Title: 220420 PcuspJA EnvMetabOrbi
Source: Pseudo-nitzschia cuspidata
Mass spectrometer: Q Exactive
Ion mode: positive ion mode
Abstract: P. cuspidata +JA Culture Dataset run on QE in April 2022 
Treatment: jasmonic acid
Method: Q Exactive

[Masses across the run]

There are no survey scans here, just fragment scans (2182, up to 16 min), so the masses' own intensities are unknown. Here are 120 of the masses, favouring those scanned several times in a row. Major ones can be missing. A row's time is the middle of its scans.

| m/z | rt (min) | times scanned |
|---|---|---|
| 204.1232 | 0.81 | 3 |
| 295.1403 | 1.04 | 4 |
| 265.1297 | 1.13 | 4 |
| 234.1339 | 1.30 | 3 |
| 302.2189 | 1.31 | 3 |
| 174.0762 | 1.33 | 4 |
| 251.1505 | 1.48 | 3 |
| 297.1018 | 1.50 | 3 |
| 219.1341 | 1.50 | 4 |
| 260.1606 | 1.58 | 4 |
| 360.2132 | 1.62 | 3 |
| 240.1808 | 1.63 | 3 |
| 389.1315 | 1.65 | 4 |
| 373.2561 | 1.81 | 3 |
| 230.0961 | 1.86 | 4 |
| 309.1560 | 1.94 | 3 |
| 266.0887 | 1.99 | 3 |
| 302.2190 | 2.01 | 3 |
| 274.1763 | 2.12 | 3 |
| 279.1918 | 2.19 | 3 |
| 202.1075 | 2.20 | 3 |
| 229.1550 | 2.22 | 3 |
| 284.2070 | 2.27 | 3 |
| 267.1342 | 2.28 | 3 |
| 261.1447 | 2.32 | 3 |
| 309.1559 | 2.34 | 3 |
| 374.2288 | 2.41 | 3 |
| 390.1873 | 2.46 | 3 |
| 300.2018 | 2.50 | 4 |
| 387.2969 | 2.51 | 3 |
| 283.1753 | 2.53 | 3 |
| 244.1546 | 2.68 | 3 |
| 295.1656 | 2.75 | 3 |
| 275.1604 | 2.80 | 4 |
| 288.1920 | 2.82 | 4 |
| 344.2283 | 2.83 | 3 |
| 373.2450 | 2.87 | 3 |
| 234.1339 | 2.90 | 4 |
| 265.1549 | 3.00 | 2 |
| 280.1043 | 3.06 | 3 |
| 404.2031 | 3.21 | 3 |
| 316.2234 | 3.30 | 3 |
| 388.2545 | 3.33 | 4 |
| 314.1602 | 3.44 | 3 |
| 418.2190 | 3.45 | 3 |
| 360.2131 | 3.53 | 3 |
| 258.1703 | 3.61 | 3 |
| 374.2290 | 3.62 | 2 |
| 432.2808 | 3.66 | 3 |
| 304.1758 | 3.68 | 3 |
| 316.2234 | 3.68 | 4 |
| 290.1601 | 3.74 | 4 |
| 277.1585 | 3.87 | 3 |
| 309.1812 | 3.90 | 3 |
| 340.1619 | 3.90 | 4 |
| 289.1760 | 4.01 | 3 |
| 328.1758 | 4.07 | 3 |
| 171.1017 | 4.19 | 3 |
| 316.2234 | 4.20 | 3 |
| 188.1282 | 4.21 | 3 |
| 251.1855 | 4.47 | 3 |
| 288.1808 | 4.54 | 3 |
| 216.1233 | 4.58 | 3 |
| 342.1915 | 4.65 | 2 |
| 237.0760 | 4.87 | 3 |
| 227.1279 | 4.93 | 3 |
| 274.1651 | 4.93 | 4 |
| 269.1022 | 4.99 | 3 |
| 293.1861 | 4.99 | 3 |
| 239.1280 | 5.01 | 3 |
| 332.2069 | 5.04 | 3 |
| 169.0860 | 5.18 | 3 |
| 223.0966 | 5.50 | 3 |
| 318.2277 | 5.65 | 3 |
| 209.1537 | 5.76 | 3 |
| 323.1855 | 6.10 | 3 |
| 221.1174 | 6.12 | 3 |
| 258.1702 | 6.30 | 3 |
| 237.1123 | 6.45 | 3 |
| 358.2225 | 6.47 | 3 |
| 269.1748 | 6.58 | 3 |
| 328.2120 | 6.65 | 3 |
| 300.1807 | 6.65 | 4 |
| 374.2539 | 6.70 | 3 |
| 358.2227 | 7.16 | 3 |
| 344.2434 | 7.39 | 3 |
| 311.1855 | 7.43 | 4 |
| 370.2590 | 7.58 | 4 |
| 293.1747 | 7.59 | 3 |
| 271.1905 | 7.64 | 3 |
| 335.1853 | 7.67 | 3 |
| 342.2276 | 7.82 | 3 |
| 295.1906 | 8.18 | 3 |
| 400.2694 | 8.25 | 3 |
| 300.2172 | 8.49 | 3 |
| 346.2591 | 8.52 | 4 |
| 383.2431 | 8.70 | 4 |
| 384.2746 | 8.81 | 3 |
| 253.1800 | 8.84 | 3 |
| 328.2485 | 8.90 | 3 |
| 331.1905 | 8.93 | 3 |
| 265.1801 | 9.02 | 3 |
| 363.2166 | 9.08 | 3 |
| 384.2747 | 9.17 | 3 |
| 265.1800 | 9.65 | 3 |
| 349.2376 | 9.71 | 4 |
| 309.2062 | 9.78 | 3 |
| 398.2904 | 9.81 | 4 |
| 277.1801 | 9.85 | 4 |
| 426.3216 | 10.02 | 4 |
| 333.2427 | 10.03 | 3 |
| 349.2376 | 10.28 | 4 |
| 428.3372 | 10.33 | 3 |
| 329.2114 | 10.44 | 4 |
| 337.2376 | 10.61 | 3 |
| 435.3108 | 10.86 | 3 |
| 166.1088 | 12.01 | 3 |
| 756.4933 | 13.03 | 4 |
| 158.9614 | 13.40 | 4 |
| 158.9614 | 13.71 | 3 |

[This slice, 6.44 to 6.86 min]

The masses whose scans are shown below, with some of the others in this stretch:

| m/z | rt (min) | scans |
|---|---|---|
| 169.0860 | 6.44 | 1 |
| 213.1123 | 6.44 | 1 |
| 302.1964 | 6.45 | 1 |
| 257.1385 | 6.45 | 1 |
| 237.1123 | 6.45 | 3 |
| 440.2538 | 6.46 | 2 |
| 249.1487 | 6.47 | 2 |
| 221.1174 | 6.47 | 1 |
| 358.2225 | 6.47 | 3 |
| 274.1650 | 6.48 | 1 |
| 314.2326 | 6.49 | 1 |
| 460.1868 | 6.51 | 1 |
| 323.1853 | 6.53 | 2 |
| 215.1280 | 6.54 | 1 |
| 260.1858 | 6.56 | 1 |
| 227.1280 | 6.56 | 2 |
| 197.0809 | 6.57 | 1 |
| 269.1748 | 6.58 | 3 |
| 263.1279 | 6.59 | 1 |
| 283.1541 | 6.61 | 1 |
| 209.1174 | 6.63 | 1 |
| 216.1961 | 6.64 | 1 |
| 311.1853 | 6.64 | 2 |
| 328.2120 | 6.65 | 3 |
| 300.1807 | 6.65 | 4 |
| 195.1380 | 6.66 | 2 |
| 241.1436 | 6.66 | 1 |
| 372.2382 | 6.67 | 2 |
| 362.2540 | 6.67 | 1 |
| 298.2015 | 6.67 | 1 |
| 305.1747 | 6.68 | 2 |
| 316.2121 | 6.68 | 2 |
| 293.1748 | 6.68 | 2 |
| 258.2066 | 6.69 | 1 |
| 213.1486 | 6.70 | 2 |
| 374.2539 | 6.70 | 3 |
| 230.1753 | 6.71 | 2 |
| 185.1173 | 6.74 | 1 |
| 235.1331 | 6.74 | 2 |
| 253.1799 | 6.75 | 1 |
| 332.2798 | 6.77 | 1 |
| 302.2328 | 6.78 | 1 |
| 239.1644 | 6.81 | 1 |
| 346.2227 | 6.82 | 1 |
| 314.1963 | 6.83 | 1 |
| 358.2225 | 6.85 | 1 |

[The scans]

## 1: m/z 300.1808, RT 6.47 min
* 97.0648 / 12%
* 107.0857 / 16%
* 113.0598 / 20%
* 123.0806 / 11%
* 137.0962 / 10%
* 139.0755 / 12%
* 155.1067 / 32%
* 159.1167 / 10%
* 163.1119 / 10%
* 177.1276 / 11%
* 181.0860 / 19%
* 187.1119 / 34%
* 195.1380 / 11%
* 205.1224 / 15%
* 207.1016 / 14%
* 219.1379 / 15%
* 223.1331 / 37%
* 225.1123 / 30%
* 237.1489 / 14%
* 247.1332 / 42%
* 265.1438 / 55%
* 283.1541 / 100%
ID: C15H26NO5+; most likely C15H22O5 as [M+NH4]+. No structure assigned. Confidence 0.96.
Peak assignments: 97.0648 = C6H9O+ | 107.0857 = C8H11+ (C7H15NO5 lost) | 113.0598 = C6H9O2+ (C9H17NO3 lost) | 139.0755 = C8H11O2+ (C7H15NO3 lost) | 155.1067 = C9H15O2+ (C6H11NO3 lost) | 159.1167 = C12H15+ | 163.1119 = C11H15O+ (C4H11NO4 lost) | 177.1276 = C12H17O+ (C3H9NO4 lost) | 181.0860 = C10H13O3+ (C5H13NO2 lost) | 187.1119 = C13H15O+ | 195.1380 = C12H19O2+ (C3H7NO3 lost) | 205.1224 = C13H17O2+ | 207.1016 = C12H15O3+ | 219.1379 = C14H19O2+ | 223.1331 = C13H19O3+ (C2H7NO2 lost) | 225.1123 = C12H17O4+ (C3H9NO lost) | 237.1489 = C14H21O3+ (CH5NO2 lost) | 247.1332 = C15H19O3+ (2 H2O + NH3 lost) | 265.1438 = C15H21O4+ (H2O + NH3 lost) | 283.1541 = C15H23O5+ (NH3 lost)

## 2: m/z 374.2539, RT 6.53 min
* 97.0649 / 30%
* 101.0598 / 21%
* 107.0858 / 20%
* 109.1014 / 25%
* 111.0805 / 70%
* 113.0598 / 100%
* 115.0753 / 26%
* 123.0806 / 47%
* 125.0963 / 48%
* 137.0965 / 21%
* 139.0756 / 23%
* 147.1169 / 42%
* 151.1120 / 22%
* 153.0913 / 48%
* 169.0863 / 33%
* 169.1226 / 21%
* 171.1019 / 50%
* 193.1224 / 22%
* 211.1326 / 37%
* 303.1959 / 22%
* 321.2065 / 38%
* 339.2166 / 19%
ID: C19H36NO6+; most likely C19H32O6 as [M+NH4]+. No structure assigned. Confidence 0.98.
Peak assignments: 97.0649 = C6H9O+ | 101.0598 = C5H9O2+ | 107.0858 = C8H11+ | 109.1014 = C8H13+ | 111.0805 = C7H11O+ | 113.0598 = C6H9O2+ | 115.0753 = C6H11O2+ | 125.0963 = C8H13O+ | 139.0756 = C8H11O2+ | 147.1169 = C11H15+ | 151.1120 = C10H15O+ | 153.0913 = C9H13O2+ | 169.0863 = C9H13O3+ | 169.1226 = C10H17O2+ | 171.1019 = C9H15O3+ | 193.1224 = C12H17O2+ | 211.1326 = C12H19O3+ (C7H17NO3 lost) | 303.1959 = C19H27O3+ | 321.2065 = C19H29O4+ (2 H2O + NH3 lost) | 339.2166 = C19H31O5+ (H2O + NH3 lost)

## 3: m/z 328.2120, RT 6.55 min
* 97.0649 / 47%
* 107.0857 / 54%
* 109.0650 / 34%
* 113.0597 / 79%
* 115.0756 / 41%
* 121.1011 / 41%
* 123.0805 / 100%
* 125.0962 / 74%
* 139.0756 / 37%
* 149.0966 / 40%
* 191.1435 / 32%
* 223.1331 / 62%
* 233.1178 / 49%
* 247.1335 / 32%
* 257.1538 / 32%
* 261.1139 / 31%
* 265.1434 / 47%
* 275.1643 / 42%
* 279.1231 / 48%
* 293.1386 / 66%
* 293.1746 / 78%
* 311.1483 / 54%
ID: C17H30NO5+; most likely C17H26O5 as [M+NH4]+. No structure assigned. Confidence 0.99.
Peak assignments: 97.0649 = C6H9O+ | 107.0857 = C8H11+ | 109.0650 = C7H9O+ | 113.0597 = C6H9O2+ | 115.0756 = C6H11O2+ | 125.0962 = C8H13O+ | 139.0756 = C8H11O2+ (C9H19NO3 lost) | 149.0966 = C10H13O+ (C7H17NO4 lost) | 191.1435 = C13H19O+ (C4H11NO4 lost) | 223.1331 = C13H19O3+ (C4H11NO2 lost) | 233.1178 = C14H17O3+ | 247.1335 = C15H19O3+ | 257.1538 = C17H21O2+ | 265.1434 = C15H21O4+ | 275.1643 = C17H23O3+ (2 H2O + NH3 lost) | 293.1746 = C17H25O4+ (H2O + NH3 lost)

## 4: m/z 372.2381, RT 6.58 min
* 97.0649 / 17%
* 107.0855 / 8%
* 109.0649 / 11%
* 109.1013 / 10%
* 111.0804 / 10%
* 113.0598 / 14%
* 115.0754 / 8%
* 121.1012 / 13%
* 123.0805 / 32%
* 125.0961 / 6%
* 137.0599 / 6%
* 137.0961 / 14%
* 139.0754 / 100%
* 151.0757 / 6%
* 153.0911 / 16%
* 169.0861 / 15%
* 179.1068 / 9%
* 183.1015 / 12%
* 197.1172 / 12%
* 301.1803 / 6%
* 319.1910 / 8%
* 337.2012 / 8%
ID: C19H34NO6+; most likely C19H30O6 as [M+NH4]+. No structure assigned. Confidence 0.98.
Peak assignments: 97.0649 = C6H9O+ | 107.0855 = C8H11+ | 109.0649 = C7H9O+ | 109.1013 = C8H13+ | 111.0804 = C7H11O+ | 113.0598 = C6H9O2+ | 115.0754 = C6H11O2+ | 125.0961 = C8H13O+ | 137.0599 = C8H9O2+ | 139.0754 = C8H11O2+ | 151.0757 = C9H11O2+ | 153.0911 = C9H13O2+ | 169.0861 = C9H13O3+ | 179.1068 = C11H15O2+ (C8H19NO4 lost) | 183.1015 = C10H15O3+ (C9H19NO3 lost) | 197.1172 = C11H17O3+ (C8H17NO3 lost) | 301.1803 = C19H25O3+ | 319.1910 = C19H27O4+ (2 H2O + NH3 lost) | 337.2012 = C19H29O5+ (H2O + NH3 lost)

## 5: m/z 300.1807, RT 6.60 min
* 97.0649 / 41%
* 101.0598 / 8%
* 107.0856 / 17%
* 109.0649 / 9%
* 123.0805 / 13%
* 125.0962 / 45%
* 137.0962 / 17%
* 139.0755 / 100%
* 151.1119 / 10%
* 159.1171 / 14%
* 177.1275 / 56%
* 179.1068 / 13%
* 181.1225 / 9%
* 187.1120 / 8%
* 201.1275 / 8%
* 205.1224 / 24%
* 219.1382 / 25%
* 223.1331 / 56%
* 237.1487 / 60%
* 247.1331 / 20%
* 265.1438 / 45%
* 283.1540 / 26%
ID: C15H26NO5+; most likely C15H22O5 as [M+NH4]+. No structure assigned. Confidence 0.98.
Peak assignments: 97.0649 = C6H9O+ | 101.0598 = C5H9O2+ (C10H17NO3 lost) | 107.0856 = C8H11+ (C7H15NO5 lost) | 109.0649 = C7H9O+ (C8H17NO4 lost) | 125.0962 = C8H13O+ (C7H13NO4 lost) | 139.0755 = C8H11O2+ (C7H15NO3 lost) | 151.1119 = C10H15O+ (C5H11NO4 lost) | 159.1171 = C12H15+ | 177.1275 = C12H17O+ (C3H9NO4 lost) | 179.1068 = C11H15O2+ (C4H11NO3 lost) | 181.1225 = C11H17O2+ (C4H9NO3 lost) | 187.1120 = C13H15O+ | 201.1275 = C14H17O+ | 205.1224 = C13H17O2+ | 219.1382 = C14H19O2+ | 223.1331 = C13H19O3+ (C2H7NO2 lost) | 237.1487 = C14H21O3+ (CH5NO2 lost) | 247.1331 = C15H19O3+ (2 H2O + NH3 lost) | 265.1438 = C15H21O4+ (H2O + NH3 lost) | 283.1540 = C15H23O5+ (NH3 lost)

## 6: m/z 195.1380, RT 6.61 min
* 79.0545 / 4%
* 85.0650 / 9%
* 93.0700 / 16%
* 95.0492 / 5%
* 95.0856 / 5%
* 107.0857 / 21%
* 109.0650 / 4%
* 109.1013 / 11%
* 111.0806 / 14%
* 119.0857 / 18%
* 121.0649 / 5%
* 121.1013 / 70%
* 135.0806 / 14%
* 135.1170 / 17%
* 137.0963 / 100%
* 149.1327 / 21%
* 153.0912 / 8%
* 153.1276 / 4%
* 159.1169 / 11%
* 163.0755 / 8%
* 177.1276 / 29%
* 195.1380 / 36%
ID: Composition C12H19O2+; not identified further. Confidence 1.00.
Peak assignments: 79.0545 = C6H7+ (C6H12O2 lost) | 85.0650 = C5H9O+ (C7H10O lost) | 93.0700 = C7H9+ (C5H10O2 lost) | 95.0492 = C6H7O+ (C6H12O lost) | 95.0856 = C7H11+ (C5H8O2 lost) | 107.0857 = C8H11+ (C4H8O2 lost) | 109.0650 = C7H9O+ (C5H10O lost) | 109.1013 = C8H13+ (C4H6O2 lost) | 111.0806 = C7H11O+ (C5H8O lost) | 119.0857 = C9H11+ (C3H8O2 lost) | 121.0649 = C8H9O+ (C4H10O lost) | 135.0806 = C9H11O+ (C3H8O lost) | 135.1170 = C10H15+ (C2H4O2 lost) | 149.1327 = C11H17+ (CH2O2 lost) | 153.0912 = C9H13O2+ (C3H6 lost) | 153.1276 = C10H17O+ (C2H2O lost) | 159.1169 = C12H15+ (2 H2O lost) | 177.1276 = C12H17O+ (H2O lost) | 195.1380 = precursor

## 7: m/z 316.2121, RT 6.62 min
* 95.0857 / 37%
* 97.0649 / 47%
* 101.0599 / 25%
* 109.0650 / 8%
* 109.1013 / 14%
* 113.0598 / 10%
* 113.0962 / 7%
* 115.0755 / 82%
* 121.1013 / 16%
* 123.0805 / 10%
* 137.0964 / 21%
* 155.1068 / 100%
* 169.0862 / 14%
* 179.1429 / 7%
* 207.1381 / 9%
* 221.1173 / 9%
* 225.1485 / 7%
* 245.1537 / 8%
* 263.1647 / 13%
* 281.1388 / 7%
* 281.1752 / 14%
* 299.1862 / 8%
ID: Composition C16H30NO5+; not identified further. Confidence 1.00.
Peak assignments: 95.0857 = C7H11+ | 97.0649 = C6H9O+ | 101.0599 = C5H9O2+ | 109.0650 = C7H9O+ | 109.1013 = C8H13+ | 113.0598 = C6H9O2+ | 113.0962 = C7H13O+ | 115.0755 = C6H11O2+ | 155.1068 = C9H15O2+ (C7H15NO3 lost) | 169.0862 = C9H13O3+ (C7H17NO2 lost) | 179.1429 = C12H19O+ (C4H11NO4 lost) | 207.1381 = C13H19O2+ | 221.1173 = C13H17O3+ | 225.1485 = C13H21O3+ (C3H9NO2 lost) | 245.1537 = C16H21O2+ | 263.1647 = C16H23O3+ (2 H2O + NH3 lost) | 281.1752 = C16H25O4+ (H2O + NH3 lost) | 299.1862 = C16H27O5+ (NH3 lost)

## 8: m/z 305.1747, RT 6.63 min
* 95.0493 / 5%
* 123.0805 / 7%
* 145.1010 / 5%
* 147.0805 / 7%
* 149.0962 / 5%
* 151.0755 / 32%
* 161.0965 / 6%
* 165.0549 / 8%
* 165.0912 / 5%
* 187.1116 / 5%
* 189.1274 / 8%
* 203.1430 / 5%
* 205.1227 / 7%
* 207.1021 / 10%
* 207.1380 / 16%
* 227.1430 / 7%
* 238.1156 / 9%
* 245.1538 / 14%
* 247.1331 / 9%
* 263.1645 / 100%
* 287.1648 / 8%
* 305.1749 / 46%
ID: Composition C18H25O4+; not identified further. Confidence 1.00.
Peak assignments: 95.0493 = C6H7O+ | 145.1010 = C11H13+ (C7H12O4 lost) | 147.0805 = C10H11O+ (C8H14O3 lost) | 149.0962 = C10H13O+ (C8H12O3 lost) | 151.0755 = C9H11O2+ (C9H14O2 lost) | 161.0965 = C11H13O+ (C7H12O3 lost) | 165.0549 = C9H9O3+ (C9H16O lost) | 165.0912 = C10H13O2+ (C8H12O2 lost) | 187.1116 = C13H15O+ (C5H10O3 lost) | 189.1274 = C13H17O+ (C5H8O3 lost) | 203.1430 = C14H19O+ (C4H6O3 lost) | 205.1227 = C13H17O2+ (C5H8O2 lost) | 207.1021 = C12H15O3+ (C6H10O lost) | 207.1380 = C13H19O2+ (C5H6O2 lost) | 227.1430 = C16H19O+ (C2H6O3 lost) | 245.1538 = C16H21O2+ (C2H4O2 lost) | 247.1331 = C15H19O3+ (C3H6O lost) | 263.1645 = C16H23O3+ (C2H2O lost) | 287.1648 = C18H23O3+ (H2O lost) | 305.1749 = precursor

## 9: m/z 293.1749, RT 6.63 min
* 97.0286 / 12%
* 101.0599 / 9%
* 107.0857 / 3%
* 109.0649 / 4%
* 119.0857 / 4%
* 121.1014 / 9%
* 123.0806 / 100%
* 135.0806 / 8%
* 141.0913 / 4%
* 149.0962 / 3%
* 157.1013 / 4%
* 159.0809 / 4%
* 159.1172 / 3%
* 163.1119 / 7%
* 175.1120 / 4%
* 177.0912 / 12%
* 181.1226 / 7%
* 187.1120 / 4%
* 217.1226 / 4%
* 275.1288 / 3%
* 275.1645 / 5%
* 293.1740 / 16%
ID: Appears at about the same time as scan 3, and the two masses fit one molecule, C17H26O5, as [M+NH4]+ there and [M+H-H2O]+ here. So this ion is probably C17H25O4+.
Peak assignments: 97.0286 = C5H5O2+ (C12H20O2 lost) | 101.0599 = C5H9O2+ (C12H16O2 lost) | 135.0806 = C9H11O+ (C8H14O3 lost) | 141.0913 = C8H13O2+ (C9H12O2 lost) | 157.1013 = C12H13+ (C5H12O4 lost) | 163.1119 = C11H15O+ (C6H10O3 lost) | 177.0912 = C11H13O2+ (C6H12O2 lost) | 181.1226 = C11H17O2+ (C6H8O2 lost) | 187.1120 = C13H15O+ (C4H10O3 lost) | 217.1226 = C14H17O2+ (C3H8O2 lost) | 275.1645 = C17H23O3+ (H2O lost) | 293.1740 = precursor

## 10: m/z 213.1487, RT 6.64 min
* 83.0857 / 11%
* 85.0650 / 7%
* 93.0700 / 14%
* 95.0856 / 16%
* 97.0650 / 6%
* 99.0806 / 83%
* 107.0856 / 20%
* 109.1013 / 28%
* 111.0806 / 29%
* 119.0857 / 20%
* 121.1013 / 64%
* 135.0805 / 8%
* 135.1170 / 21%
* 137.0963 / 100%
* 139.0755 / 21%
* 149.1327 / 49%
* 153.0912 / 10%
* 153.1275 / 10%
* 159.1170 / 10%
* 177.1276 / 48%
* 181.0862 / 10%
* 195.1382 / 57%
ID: C12H21O3+; most likely C12H20O3 as [M+H]+. No structure assigned. Confidence 0.92.
Peak assignments: 83.0857 = C6H11+ (C6H10O3 lost) | 85.0650 = C5H9O+ (C7H12O2 lost) | 93.0700 = C7H9+ (C5H12O3 lost) | 95.0856 = C7H11+ (C5H10O3 lost) | 97.0650 = C6H9O+ (C6H12O2 lost) | 99.0806 = C6H11O+ (C6H10O2 lost) | 107.0856 = C8H11+ (C4H10O3 lost) | 109.1013 = C8H13+ (C4H8O3 lost) | 111.0806 = C7H11O+ (C5H10O2 lost) | 119.0857 = C9H11+ | 135.0805 = C9H11O+ | 135.1170 = C10H15+ (C2H6O3 lost) | 139.0755 = C8H11O2+ (C4H10O lost) | 149.1327 = C11H17+ (CH2O2 + H2O lost) | 153.0912 = C9H13O2+ (C3H8O lost) | 153.1275 = C10H17O+ (C2H4O2 lost) | 159.1170 = C12H15+ (3 H2O lost) | 177.1276 = C12H17O+ (2 H2O lost) | 195.1382 = C12H19O2+ (H2O lost)

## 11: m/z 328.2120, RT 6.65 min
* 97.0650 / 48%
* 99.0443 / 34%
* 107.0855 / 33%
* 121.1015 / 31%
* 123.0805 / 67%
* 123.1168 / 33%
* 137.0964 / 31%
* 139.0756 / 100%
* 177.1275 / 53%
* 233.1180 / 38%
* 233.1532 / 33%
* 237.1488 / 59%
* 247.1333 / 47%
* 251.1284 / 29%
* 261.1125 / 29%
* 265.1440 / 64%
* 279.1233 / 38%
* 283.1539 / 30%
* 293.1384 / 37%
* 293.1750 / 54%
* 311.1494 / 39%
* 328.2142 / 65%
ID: C17H30NO5+; most likely C17H26O5 as [M+NH4]+. No structure assigned. Confidence 1.00.
Candidates for C17H26O5 [M+NH4]+, with the chance of each: Botrydial, CC(=O)OC1CC(C)C(C=O)C2(O)C1C(C)(C)CC2(C)C=O, p=0.16 | CCC1=C(C)CCC2(O1)OC(C(C)C(=O)OC)C(C)CC2=O, p=0.06 | none of these, p=0.78
Peak assignments: 97.0650 = C6H9O+ | 99.0443 = C5H7O2+ | 107.0855 = C8H11+ | 123.1168 = C9H15+ | 139.0756 = C8H11O2+ (C9H19NO3 lost) | 177.1275 = C12H17O+ (C5H13NO4 lost) | 233.1180 = C14H17O3+ | 233.1532 = C15H21O2+ | 237.1488 = C14H21O3+ (C3H9NO2 lost) | 247.1333 = C15H19O3+ | 251.1284 = C14H19O4+ | 265.1440 = C15H21O4+ | 283.1539 = C15H23O5+ (C2H7N lost) | 293.1750 = C17H25O4+ (H2O + NH3 lost) | 328.2142 = precursor

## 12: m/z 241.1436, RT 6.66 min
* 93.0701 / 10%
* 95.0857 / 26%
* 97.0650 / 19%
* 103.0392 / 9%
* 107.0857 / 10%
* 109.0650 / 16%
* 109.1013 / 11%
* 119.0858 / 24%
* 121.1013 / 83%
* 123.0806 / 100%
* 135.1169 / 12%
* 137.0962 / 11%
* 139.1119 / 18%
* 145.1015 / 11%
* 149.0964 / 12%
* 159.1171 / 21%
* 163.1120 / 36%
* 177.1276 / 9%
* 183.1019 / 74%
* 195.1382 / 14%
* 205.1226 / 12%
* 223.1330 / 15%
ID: Composition C13H21O4+; not identified further. Confidence 1.00.
Peak assignments: 93.0701 = C7H9+ (C6H12O4 lost) | 95.0857 = C7H11+ (C6H10O4 lost) | 97.0650 = C6H9O+ (C7H12O3 lost) | 103.0392 = C4H7O3+ (C9H14O lost) | 107.0857 = C8H11+ (C5H10O4 lost) | 109.0650 = C7H9O+ (C6H12O3 lost) | 109.1013 = C8H13+ (C5H8O4 lost) | 119.0858 = C9H11+ (C4H10O4 lost) | 135.1169 = C10H15+ (C3H6O4 lost) | 139.1119 = C9H15O+ (C4H6O3 lost) | 145.1015 = C11H13+ | 149.0964 = C10H13O+ (C3H8O3 lost) | 159.1171 = C12H15+ | 163.1120 = C11H15O+ (C2H6O3 lost) | 177.1276 = C12H17O+ (CH2O2 + H2O lost) | 183.1019 = C10H15O3+ (C3H6O lost) | 195.1382 = C12H19O2+ (CH2O2 lost) | 205.1226 = C13H17O2+ (2 H2O lost) | 223.1330 = C13H19O3+ (H2O lost)

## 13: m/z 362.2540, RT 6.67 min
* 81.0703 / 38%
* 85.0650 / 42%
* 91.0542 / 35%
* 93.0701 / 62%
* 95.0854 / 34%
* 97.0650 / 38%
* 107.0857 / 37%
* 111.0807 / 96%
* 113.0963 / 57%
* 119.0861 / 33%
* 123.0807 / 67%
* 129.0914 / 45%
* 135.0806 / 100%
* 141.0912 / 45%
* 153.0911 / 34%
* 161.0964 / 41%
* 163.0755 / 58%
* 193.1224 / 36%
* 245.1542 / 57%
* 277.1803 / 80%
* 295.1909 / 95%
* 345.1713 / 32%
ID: C18H36NO6+; most likely C18H32O6 as [M+NH4]+. No structure assigned. Confidence 0.99.
Peak assignments: 81.0703 = C6H9+ | 85.0650 = C5H9O+ | 91.0542 = C7H7+ | 93.0701 = C7H9+ | 95.0854 = C7H11+ | 97.0650 = C6H9O+ | 107.0857 = C8H11+ | 111.0807 = C7H11O+ | 113.0963 = C7H13O+ | 119.0861 = C9H11+ | 129.0914 = C7H13O2+ | 135.0806 = C9H11O+ | 141.0912 = C8H13O2+ | 153.0911 = C9H13O2+ | 161.0964 = C11H13O+ | 163.0755 = C10H11O2+ | 193.1224 = C12H17O2+ | 245.1542 = C16H21O2+ | 277.1803 = C17H25O3+ | 295.1909 = C17H27O4+

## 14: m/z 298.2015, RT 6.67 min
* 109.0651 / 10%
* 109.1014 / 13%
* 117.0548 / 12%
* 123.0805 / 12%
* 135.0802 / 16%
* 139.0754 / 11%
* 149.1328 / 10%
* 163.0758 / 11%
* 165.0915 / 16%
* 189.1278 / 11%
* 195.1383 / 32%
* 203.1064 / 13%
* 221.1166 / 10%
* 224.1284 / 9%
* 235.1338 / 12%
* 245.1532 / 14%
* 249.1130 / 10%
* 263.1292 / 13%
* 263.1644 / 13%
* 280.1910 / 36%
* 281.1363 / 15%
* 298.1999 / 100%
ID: Composition C16H28NO4+; not identified further. Confidence 0.99.
Peak assignments: 109.0651 = C7H9O+ (C9H19NO3 lost) | 109.1014 = C8H13+ (C8H15NO4 lost) | 117.0548 = C5H9O3+ (C11H19NO lost) | 135.0802 = C9H11O+ (C7H17NO3 lost) | 139.0754 = C8H11O2+ (C8H17NO2 lost) | 149.1328 = C11H17+ (C5H11NO4 lost) | 163.0758 = C10H11O2+ | 165.0915 = C10H13O2+ (C6H15NO2 lost) | 189.1278 = C13H17O+ | 195.1383 = C12H19O2+ (C4H9NO2 lost) | 203.1064 = C13H15O2+ | 221.1166 = C13H17O3+ | 224.1284 = C12H18NO3+ (C4H10O lost) | 235.1338 = C14H19O3+ | 245.1532 = C16H21O2+ (2 H2O + NH3 lost) | 263.1644 = C16H23O3+ (H2O + NH3 lost) | 280.1910 = C16H26NO3+ (H2O lost) | 298.1999 = precursor

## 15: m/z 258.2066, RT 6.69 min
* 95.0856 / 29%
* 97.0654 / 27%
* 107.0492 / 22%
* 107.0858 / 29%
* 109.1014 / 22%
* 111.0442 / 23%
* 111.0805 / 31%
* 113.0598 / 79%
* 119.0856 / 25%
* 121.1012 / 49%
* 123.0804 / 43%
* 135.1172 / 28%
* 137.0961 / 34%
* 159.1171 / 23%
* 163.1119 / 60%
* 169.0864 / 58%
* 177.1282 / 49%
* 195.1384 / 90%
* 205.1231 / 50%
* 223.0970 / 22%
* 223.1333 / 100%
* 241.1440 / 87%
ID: Best ion formula, uncertain: C14H28NO3+. This spectrum alone may not be enough to confirm it. Confidence 0.77.
Peak assignments: 95.0856 = C7H11+ (C7H17NO3 lost) | 97.0654 = C6H9O+ (C8H19NO2 lost) | 107.0492 = C7H7O+ | 107.0858 = C8H11+ | 109.1014 = C8H13+ (C6H15NO3 lost) | 111.0442 = C6H7O2+ | 111.0805 = C7H11O+ (C7H17NO2 lost) | 113.0598 = C6H9O2+ (C8H19NO lost) | 119.0856 = C9H11+ | 135.1172 = C10H15+ | 159.1171 = C12H15+ | 163.1119 = C11H15O+ | 177.1282 = C12H17O+ | 195.1384 = C12H19O2+

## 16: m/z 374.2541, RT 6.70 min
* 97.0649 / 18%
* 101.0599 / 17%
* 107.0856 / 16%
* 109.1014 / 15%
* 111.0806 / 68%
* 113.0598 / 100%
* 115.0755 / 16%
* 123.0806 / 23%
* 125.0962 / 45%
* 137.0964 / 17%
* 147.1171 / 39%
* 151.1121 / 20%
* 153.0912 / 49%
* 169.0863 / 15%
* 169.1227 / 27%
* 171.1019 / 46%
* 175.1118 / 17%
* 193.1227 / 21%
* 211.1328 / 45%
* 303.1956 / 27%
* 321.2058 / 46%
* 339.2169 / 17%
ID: C19H36NO6+; most likely C19H32O6 as [M+NH4]+. No structure assigned. Confidence 0.98.
Peak assignments: 97.0649 = C6H9O+ | 101.0599 = C5H9O2+ | 107.0856 = C8H11+ | 109.1014 = C8H13+ | 111.0806 = C7H11O+ | 113.0598 = C6H9O2+ | 115.0755 = C6H11O2+ | 125.0962 = C8H13O+ | 147.1171 = C11H15+ | 151.1121 = C10H15O+ | 153.0912 = C9H13O2+ | 169.0863 = C9H13O3+ | 169.1227 = C10H17O2+ | 171.1019 = C9H15O3+ | 175.1118 = C12H15O+ | 193.1227 = C12H17O2+ | 211.1328 = C12H19O3+ (C7H17NO3 lost) | 303.1956 = C19H27O3+ | 321.2058 = C19H29O4+ (2 H2O + NH3 lost) | 339.2169 = C19H31O5+ (H2O + NH3 lost)

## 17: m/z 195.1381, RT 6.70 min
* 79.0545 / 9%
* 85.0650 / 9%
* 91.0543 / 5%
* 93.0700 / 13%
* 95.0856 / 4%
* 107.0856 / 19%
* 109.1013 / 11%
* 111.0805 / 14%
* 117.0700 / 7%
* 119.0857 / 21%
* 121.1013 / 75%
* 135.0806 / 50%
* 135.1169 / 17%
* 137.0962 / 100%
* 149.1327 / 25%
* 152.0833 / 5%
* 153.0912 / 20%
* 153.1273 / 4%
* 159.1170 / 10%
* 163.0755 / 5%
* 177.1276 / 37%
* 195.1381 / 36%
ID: Appears at about the same time as scan 10, and the two masses fit one molecule, C12H20O3, as [M+H]+ there and [M+H-H2O]+ here. That would make the ion C12H19O2+.
Peak assignments: 79.0545 = C6H7+ (C6H12O2 lost) | 85.0650 = C5H9O+ (C7H10O lost) | 91.0543 = C7H7+ (C5H12O2 lost) | 93.0700 = C7H9+ (C5H10O2 lost) | 107.0856 = C8H11+ (C4H8O2 lost) | 109.1013 = C8H13+ (C4H6O2 lost) | 111.0805 = C7H11O+ (C5H8O lost) | 117.0700 = C9H9+ | 119.0857 = C9H11+ (C3H8O2 lost) | 135.0806 = C9H11O+ (C3H8O lost) | 135.1169 = C10H15+ (C2H4O2 lost) | 149.1327 = C11H17+ (CH2O2 lost) | 153.0912 = C9H13O2+ (C3H6 lost) | 159.1170 = C12H15+ (2 H2O lost) | 177.1276 = C12H17O+ (H2O lost) | 195.1381 = precursor

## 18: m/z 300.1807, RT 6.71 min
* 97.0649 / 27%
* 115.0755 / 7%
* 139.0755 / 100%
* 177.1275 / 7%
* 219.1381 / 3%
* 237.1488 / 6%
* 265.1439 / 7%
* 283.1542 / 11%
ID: C15H26NO5+; most likely C15H22O5 as [M+NH4]+. No structure assigned. Confidence 0.97.
Peak assignments: 97.0649 = C6H9O+ | 115.0755 = C6H11O2+ (C9H15NO3 lost) | 139.0755 = C8H11O2+ (C7H15NO3 lost) | 177.1275 = C12H17O+ (C3H9NO4 lost) | 237.1488 = C14H21O3+ (CH5NO2 lost) | 265.1439 = C15H21O4+ (H2O + NH3 lost) | 283.1542 = C15H23O5+ (NH3 lost)

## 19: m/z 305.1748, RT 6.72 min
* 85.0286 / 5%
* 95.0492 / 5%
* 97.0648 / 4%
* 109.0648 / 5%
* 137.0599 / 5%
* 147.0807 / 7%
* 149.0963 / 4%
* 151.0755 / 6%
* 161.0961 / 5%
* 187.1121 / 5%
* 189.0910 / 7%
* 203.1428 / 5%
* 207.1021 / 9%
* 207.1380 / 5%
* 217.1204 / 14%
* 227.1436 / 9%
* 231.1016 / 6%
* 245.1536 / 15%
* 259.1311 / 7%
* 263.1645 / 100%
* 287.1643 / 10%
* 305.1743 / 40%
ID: Composition C18H25O4+; not identified further. Confidence 1.00.
Peak assignments: 85.0286 = C4H5O2+ | 95.0492 = C6H7O+ | 97.0648 = C6H9O+ | 109.0648 = C7H9O+ (C11H16O3 lost) | 137.0599 = C8H9O2+ (C10H16O2 lost) | 147.0807 = C10H11O+ (C8H14O3 lost) | 149.0963 = C10H13O+ (C8H12O3 lost) | 151.0755 = C9H11O2+ (C9H14O2 lost) | 161.0961 = C11H13O+ (C7H12O3 lost) | 187.1121 = C13H15O+ (C5H10O3 lost) | 189.0910 = C12H13O2+ (C6H12O2 lost) | 203.1428 = C14H19O+ (C4H6O3 lost) | 207.1021 = C12H15O3+ (C6H10O lost) | 207.1380 = C13H19O2+ (C5H6O2 lost) | 227.1436 = C16H19O+ (C2H6O3 lost) | 231.1016 = C14H15O3+ (C4H10O lost) | 245.1536 = C16H21O2+ (C2H4O2 lost) | 263.1645 = C16H23O3+ (C2H2O lost) | 287.1643 = C18H23O3+ (H2O lost) | 305.1743 = precursor

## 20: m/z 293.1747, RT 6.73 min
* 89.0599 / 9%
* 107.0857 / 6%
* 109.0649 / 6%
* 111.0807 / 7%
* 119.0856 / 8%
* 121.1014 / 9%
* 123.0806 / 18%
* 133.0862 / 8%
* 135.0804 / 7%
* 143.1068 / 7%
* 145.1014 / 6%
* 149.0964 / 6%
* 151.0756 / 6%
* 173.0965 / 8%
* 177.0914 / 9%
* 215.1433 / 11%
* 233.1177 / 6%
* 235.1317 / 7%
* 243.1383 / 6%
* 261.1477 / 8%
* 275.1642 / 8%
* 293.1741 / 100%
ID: Elutes with scan 3, and the two masses fit one molecule, C17H26O5, as [M+NH4]+ there and [M+H-H2O]+ here. That would make the ion C17H25O4+.
Peak assignments: 107.0857 = C8H11+ (C9H14O4 lost) | 109.0649 = C7H9O+ (C10H16O3 lost) | 111.0807 = C7H11O+ (C10H14O3 lost) | 119.0856 = C9H11+ (C8H14O4 lost) | 135.0804 = C9H11O+ (C8H14O3 lost) | 143.1068 = C8H15O2+ (C9H10O2 lost) | 145.1014 = C11H13+ (C6H12O4 lost) | 149.0964 = C10H13O+ (C7H12O3 lost) | 151.0756 = C9H11O2+ (C8H14O2 lost) | 173.0965 = C12H13O+ (C5H12O3 lost) | 177.0914 = C11H13O2+ (C6H12O2 lost) | 215.1433 = C15H19O+ (C2H6O3 lost) | 233.1177 = C14H17O3+ (C3H8O lost) | 243.1383 = C16H19O2+ | 275.1642 = C17H23O3+ (H2O lost) | 293.1741 = precursor

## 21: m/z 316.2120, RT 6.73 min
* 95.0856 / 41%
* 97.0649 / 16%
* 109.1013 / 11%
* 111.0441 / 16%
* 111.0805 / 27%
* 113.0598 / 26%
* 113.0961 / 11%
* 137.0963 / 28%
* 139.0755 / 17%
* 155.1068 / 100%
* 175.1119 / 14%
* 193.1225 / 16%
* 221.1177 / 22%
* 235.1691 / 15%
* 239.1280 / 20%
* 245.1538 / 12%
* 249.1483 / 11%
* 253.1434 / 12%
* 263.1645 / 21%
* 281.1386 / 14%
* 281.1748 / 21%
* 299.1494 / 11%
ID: C16H30NO5+; most likely C16H26O5 as [M+NH4]+. No structure assigned. Confidence 0.99.
Peak assignments: 95.0856 = C7H11+ | 97.0649 = C6H9O+ | 109.1013 = C8H13+ | 111.0441 = C6H7O2+ | 111.0805 = C7H11O+ | 113.0598 = C6H9O2+ | 113.0961 = C7H13O+ | 139.0755 = C8H11O2+ (C8H19NO3 lost) | 155.1068 = C9H15O2+ (C7H15NO3 lost) | 221.1177 = C13H17O3+ | 235.1691 = C15H23O2+ | 239.1280 = C13H19O4+ | 245.1538 = C16H21O2+ | 249.1483 = C15H21O3+ | 253.1434 = C14H21O4+ | 263.1645 = C16H23O3+ (2 H2O + NH3 lost) | 281.1748 = C16H25O4+ (H2O + NH3 lost)

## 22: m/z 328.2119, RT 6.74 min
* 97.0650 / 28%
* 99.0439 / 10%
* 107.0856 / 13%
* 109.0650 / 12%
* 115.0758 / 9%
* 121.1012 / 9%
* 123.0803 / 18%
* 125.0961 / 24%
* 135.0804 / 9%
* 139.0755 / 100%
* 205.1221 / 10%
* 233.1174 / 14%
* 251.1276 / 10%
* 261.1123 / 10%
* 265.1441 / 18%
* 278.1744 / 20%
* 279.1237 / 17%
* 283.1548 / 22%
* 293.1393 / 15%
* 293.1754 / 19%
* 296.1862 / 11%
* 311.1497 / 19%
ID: Composition C17H30NO5+; not identified further. Confidence 0.99.
Peak assignments: 97.0650 = C6H9O+ | 99.0439 = C5H7O2+ | 107.0856 = C8H11+ | 109.0650 = C7H9O+ | 115.0758 = C6H11O2+ | 125.0961 = C8H13O+ | 135.0804 = C9H11O+ (C8H19NO4 lost) | 139.0755 = C8H11O2+ (C9H19NO3 lost) | 233.1174 = C14H17O3+ | 251.1276 = C14H19O4+ | 265.1441 = C15H21O4+ | 278.1744 = C16H24NO3+ | 283.1548 = C15H23O5+ (C2H7N lost) | 293.1754 = C17H25O4+ (H2O + NH3 lost) | 296.1862 = C16H26NO4+ (CH4O lost)

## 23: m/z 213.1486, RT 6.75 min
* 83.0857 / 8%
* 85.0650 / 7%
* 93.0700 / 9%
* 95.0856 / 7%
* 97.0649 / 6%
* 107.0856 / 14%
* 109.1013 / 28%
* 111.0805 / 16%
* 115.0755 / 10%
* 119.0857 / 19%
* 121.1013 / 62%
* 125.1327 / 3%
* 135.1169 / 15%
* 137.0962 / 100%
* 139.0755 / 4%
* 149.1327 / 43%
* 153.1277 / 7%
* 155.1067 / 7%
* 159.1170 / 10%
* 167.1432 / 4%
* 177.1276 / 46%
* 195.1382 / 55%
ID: C12H21O3+; most likely C12H20O3 as [M+H]+. No structure assigned. Confidence 0.94.
Peak assignments: 83.0857 = C6H11+ (C6H10O3 lost) | 85.0650 = C5H9O+ (C7H12O2 lost) | 93.0700 = C7H9+ (C5H12O3 lost) | 95.0856 = C7H11+ (C5H10O3 lost) | 97.0649 = C6H9O+ (C6H12O2 lost) | 107.0856 = C8H11+ (C4H10O3 lost) | 109.1013 = C8H13+ (C4H8O3 lost) | 111.0805 = C7H11O+ (C5H10O2 lost) | 115.0755 = C6H11O2+ (C6H10O lost) | 119.0857 = C9H11+ | 135.1169 = C10H15+ (C2H6O3 lost) | 139.0755 = C8H11O2+ (C4H10O lost) | 149.1327 = C11H17+ (CH2O2 + H2O lost) | 153.1277 = C10H17O+ (C2H4O2 lost) | 155.1067 = C9H15O2+ (C3H6O lost) | 159.1170 = C12H15+ (3 H2O lost) | 177.1276 = C12H17O+ (2 H2O lost) | 195.1382 = C12H19O2+ (H2O lost)

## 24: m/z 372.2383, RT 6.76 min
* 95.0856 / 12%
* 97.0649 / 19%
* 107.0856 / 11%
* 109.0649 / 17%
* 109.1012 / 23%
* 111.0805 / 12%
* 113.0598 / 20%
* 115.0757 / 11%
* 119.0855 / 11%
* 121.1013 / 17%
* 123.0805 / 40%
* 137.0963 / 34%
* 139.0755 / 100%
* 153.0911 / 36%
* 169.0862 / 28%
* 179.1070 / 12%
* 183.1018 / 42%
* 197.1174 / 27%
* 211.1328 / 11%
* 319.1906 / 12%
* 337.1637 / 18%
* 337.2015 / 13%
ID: C19H34NO6+; most likely C19H30O6 as [M+NH4]+. No structure assigned. Confidence 0.99.
Peak assignments: 95.0856 = C7H11+ | 97.0649 = C6H9O+ | 107.0856 = C8H11+ | 109.0649 = C7H9O+ | 109.1012 = C8H13+ | 111.0805 = C7H11O+ | 113.0598 = C6H9O2+ | 115.0757 = C6H11O2+ | 119.0855 = C9H11+ | 139.0755 = C8H11O2+ | 153.0911 = C9H13O2+ | 169.0862 = C9H13O3+ | 179.1070 = C11H15O2+ (C8H19NO4 lost) | 183.1018 = C10H15O3+ (C9H19NO3 lost) | 197.1174 = C11H17O3+ (C8H17NO3 lost) | 211.1328 = C12H19O3+ (C7H15NO3 lost) | 319.1906 = C19H27O4+ (2 H2O + NH3 lost) | 337.2015 = C19H29O5+ (H2O + NH3 lost)

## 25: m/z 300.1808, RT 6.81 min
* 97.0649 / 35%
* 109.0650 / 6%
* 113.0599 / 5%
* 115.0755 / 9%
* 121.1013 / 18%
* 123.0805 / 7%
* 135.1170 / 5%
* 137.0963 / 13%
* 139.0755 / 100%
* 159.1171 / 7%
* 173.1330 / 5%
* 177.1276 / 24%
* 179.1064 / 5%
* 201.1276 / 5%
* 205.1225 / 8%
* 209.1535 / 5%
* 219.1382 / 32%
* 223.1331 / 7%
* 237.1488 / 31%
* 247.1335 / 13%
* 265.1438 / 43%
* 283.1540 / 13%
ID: C15H26NO5+; most likely C15H22O5 as [M+NH4]+. No structure assigned. Confidence 0.98.
Peak assignments: 97.0649 = C6H9O+ | 109.0650 = C7H9O+ (C8H17NO4 lost) | 113.0599 = C6H9O2+ (C9H17NO3 lost) | 115.0755 = C6H11O2+ (C9H15NO3 lost) | 135.1170 = C10H15+ (C5H11NO5 lost) | 139.0755 = C8H11O2+ (C7H15NO3 lost) | 159.1171 = C12H15+ | 173.1330 = C13H17+ | 177.1276 = C12H17O+ (C3H9NO4 lost) | 179.1064 = C11H15O2+ (C4H11NO3 lost) | 201.1276 = C14H17O+ | 205.1225 = C13H17O2+ | 209.1535 = C13H21O2+ (C2H5NO3 lost) | 219.1382 = C14H19O2+ | 223.1331 = C13H19O3+ (C2H7NO2 lost) | 237.1488 = C14H21O3+ (CH5NO2 lost) | 247.1335 = C15H19O3+ (2 H2O + NH3 lost) | 265.1438 = C15H21O4+ (H2O + NH3 lost) | 283.1540 = C15H23O5+ (NH3 lost)

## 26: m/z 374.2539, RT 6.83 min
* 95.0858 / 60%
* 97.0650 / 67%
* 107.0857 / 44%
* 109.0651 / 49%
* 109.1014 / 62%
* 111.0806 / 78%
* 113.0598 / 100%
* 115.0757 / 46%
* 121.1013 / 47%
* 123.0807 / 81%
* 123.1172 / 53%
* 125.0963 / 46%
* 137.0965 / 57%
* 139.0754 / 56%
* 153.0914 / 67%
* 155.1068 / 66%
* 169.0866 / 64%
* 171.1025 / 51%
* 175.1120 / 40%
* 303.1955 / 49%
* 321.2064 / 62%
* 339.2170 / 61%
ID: C19H36NO6+; most likely C19H32O6 as [M+NH4]+. No structure assigned. Confidence 0.89.
Peak assignments: 95.0858 = C7H11+ | 97.0650 = C6H9O+ | 107.0857 = C8H11+ | 109.0651 = C7H9O+ | 109.1014 = C8H13+ | 111.0806 = C7H11O+ | 113.0598 = C6H9O2+ | 115.0757 = C6H11O2+ | 123.1172 = C9H15+ | 125.0963 = C8H13O+ | 139.0754 = C8H11O2+ | 153.0914 = C9H13O2+ | 155.1068 = C9H15O2+ | 169.0866 = C9H13O3+ | 171.1025 = C9H15O3+ | 175.1120 = C12H15O+ | 303.1955 = C19H27O3+ | 321.2064 = C19H29O4+ (2 H2O + NH3 lost) | 339.2170 = C19H31O5+ (H2O + NH3 lost)

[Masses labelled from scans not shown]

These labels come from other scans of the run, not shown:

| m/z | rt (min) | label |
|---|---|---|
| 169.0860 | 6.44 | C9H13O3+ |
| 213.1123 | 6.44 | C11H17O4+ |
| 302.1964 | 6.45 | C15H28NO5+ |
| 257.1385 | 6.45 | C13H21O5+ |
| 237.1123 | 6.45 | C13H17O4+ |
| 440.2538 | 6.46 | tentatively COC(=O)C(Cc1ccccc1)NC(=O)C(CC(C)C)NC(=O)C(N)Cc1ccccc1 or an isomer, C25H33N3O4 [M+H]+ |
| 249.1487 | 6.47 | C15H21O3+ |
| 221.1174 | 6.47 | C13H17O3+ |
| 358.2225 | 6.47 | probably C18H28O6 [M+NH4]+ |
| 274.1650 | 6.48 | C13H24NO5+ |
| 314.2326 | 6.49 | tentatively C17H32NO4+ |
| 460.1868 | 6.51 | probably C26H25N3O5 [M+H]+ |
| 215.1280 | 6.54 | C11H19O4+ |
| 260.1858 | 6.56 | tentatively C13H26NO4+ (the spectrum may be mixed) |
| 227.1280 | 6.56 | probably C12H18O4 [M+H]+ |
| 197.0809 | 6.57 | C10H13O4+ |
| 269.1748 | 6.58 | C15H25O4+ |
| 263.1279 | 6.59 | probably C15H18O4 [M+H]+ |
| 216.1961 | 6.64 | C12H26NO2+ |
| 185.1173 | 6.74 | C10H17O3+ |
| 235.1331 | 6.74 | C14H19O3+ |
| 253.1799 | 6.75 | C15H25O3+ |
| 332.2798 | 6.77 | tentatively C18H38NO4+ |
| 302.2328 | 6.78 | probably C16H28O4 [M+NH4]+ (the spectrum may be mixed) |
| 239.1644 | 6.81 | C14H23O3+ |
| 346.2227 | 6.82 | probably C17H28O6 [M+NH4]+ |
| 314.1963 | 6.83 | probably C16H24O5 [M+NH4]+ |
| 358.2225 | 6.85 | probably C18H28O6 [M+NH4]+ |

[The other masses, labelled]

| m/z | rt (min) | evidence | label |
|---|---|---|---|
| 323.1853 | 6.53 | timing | probably [M+H-H2O]+ of the molecule that gives 358.2225 (C18H28O6) |
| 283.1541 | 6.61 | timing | probably [M+H]+ of the molecule that gives 300.1807 (C15H22O5) |
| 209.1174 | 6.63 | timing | probably [M+H-H2O]+ of the molecule that gives 227.1280 (C12H18O4) |
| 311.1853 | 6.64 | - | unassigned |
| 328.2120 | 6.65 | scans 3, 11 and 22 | probably C17H26O5 [M+NH4]+ |
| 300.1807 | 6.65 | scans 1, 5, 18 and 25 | probably C15H22O5 [M+NH4]+ |
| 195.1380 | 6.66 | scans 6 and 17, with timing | probably [M+H-H2O]+ of the molecule that gives 213.1486 (C12H20O3) |
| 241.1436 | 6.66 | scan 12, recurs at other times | C13H21O4+ (perhaps background, or a peak's tail) |
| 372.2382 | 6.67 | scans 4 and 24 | probably C19H30O6 [M+NH4]+ |
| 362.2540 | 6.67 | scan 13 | probably C18H32O6 [M+NH4]+ |
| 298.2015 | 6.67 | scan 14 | C16H28NO4+ |
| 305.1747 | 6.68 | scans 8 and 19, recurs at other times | C18H25O4+ (perhaps background, or a peak's tail) |
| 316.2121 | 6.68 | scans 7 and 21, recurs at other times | probably C16H26O5 [M+NH4]+ (perhaps background, or a peak's tail) |
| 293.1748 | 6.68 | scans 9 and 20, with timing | probably [M+H-H2O]+ of the molecule that gives 328.2120 (C17H26O5) |
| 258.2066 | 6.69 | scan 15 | tentatively C14H28NO3+ |
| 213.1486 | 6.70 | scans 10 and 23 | probably C12H20O3 [M+H]+ |
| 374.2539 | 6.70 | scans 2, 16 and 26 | probably C19H32O6 [M+NH4]+ |
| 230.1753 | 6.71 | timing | probably [M+NH4]+ of the molecule that gives 213.1486 (C12H20O3) |

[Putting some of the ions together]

- At 6.47 min, 2 masses probably come from one molecule, C18H28O6: 358.2225 [M+NH4]+ and 323.1853 [M+H-H2O]+.
- At 6.56 min, 2 masses probably come from one molecule, C12H18O4: 227.1280 [M+H]+ and 209.1174 [M+H-H2O]+.
- At 6.65 min, 2 masses probably come from one molecule, C17H26O5: 328.2120 [M+NH4]+ and 293.1748 [M+H-H2O]+.
- At 6.65 min, 2 masses probably come from one molecule, C15H22O5: 300.1807 [M+NH4]+ and 283.1541 [M+H]+.
- At 6.70 min, 3 masses probably come from one molecule, C12H20O3: 213.1486 [M+H]+, 230.1753 [M+NH4]+ and 195.1380 [M+H-H2O]+.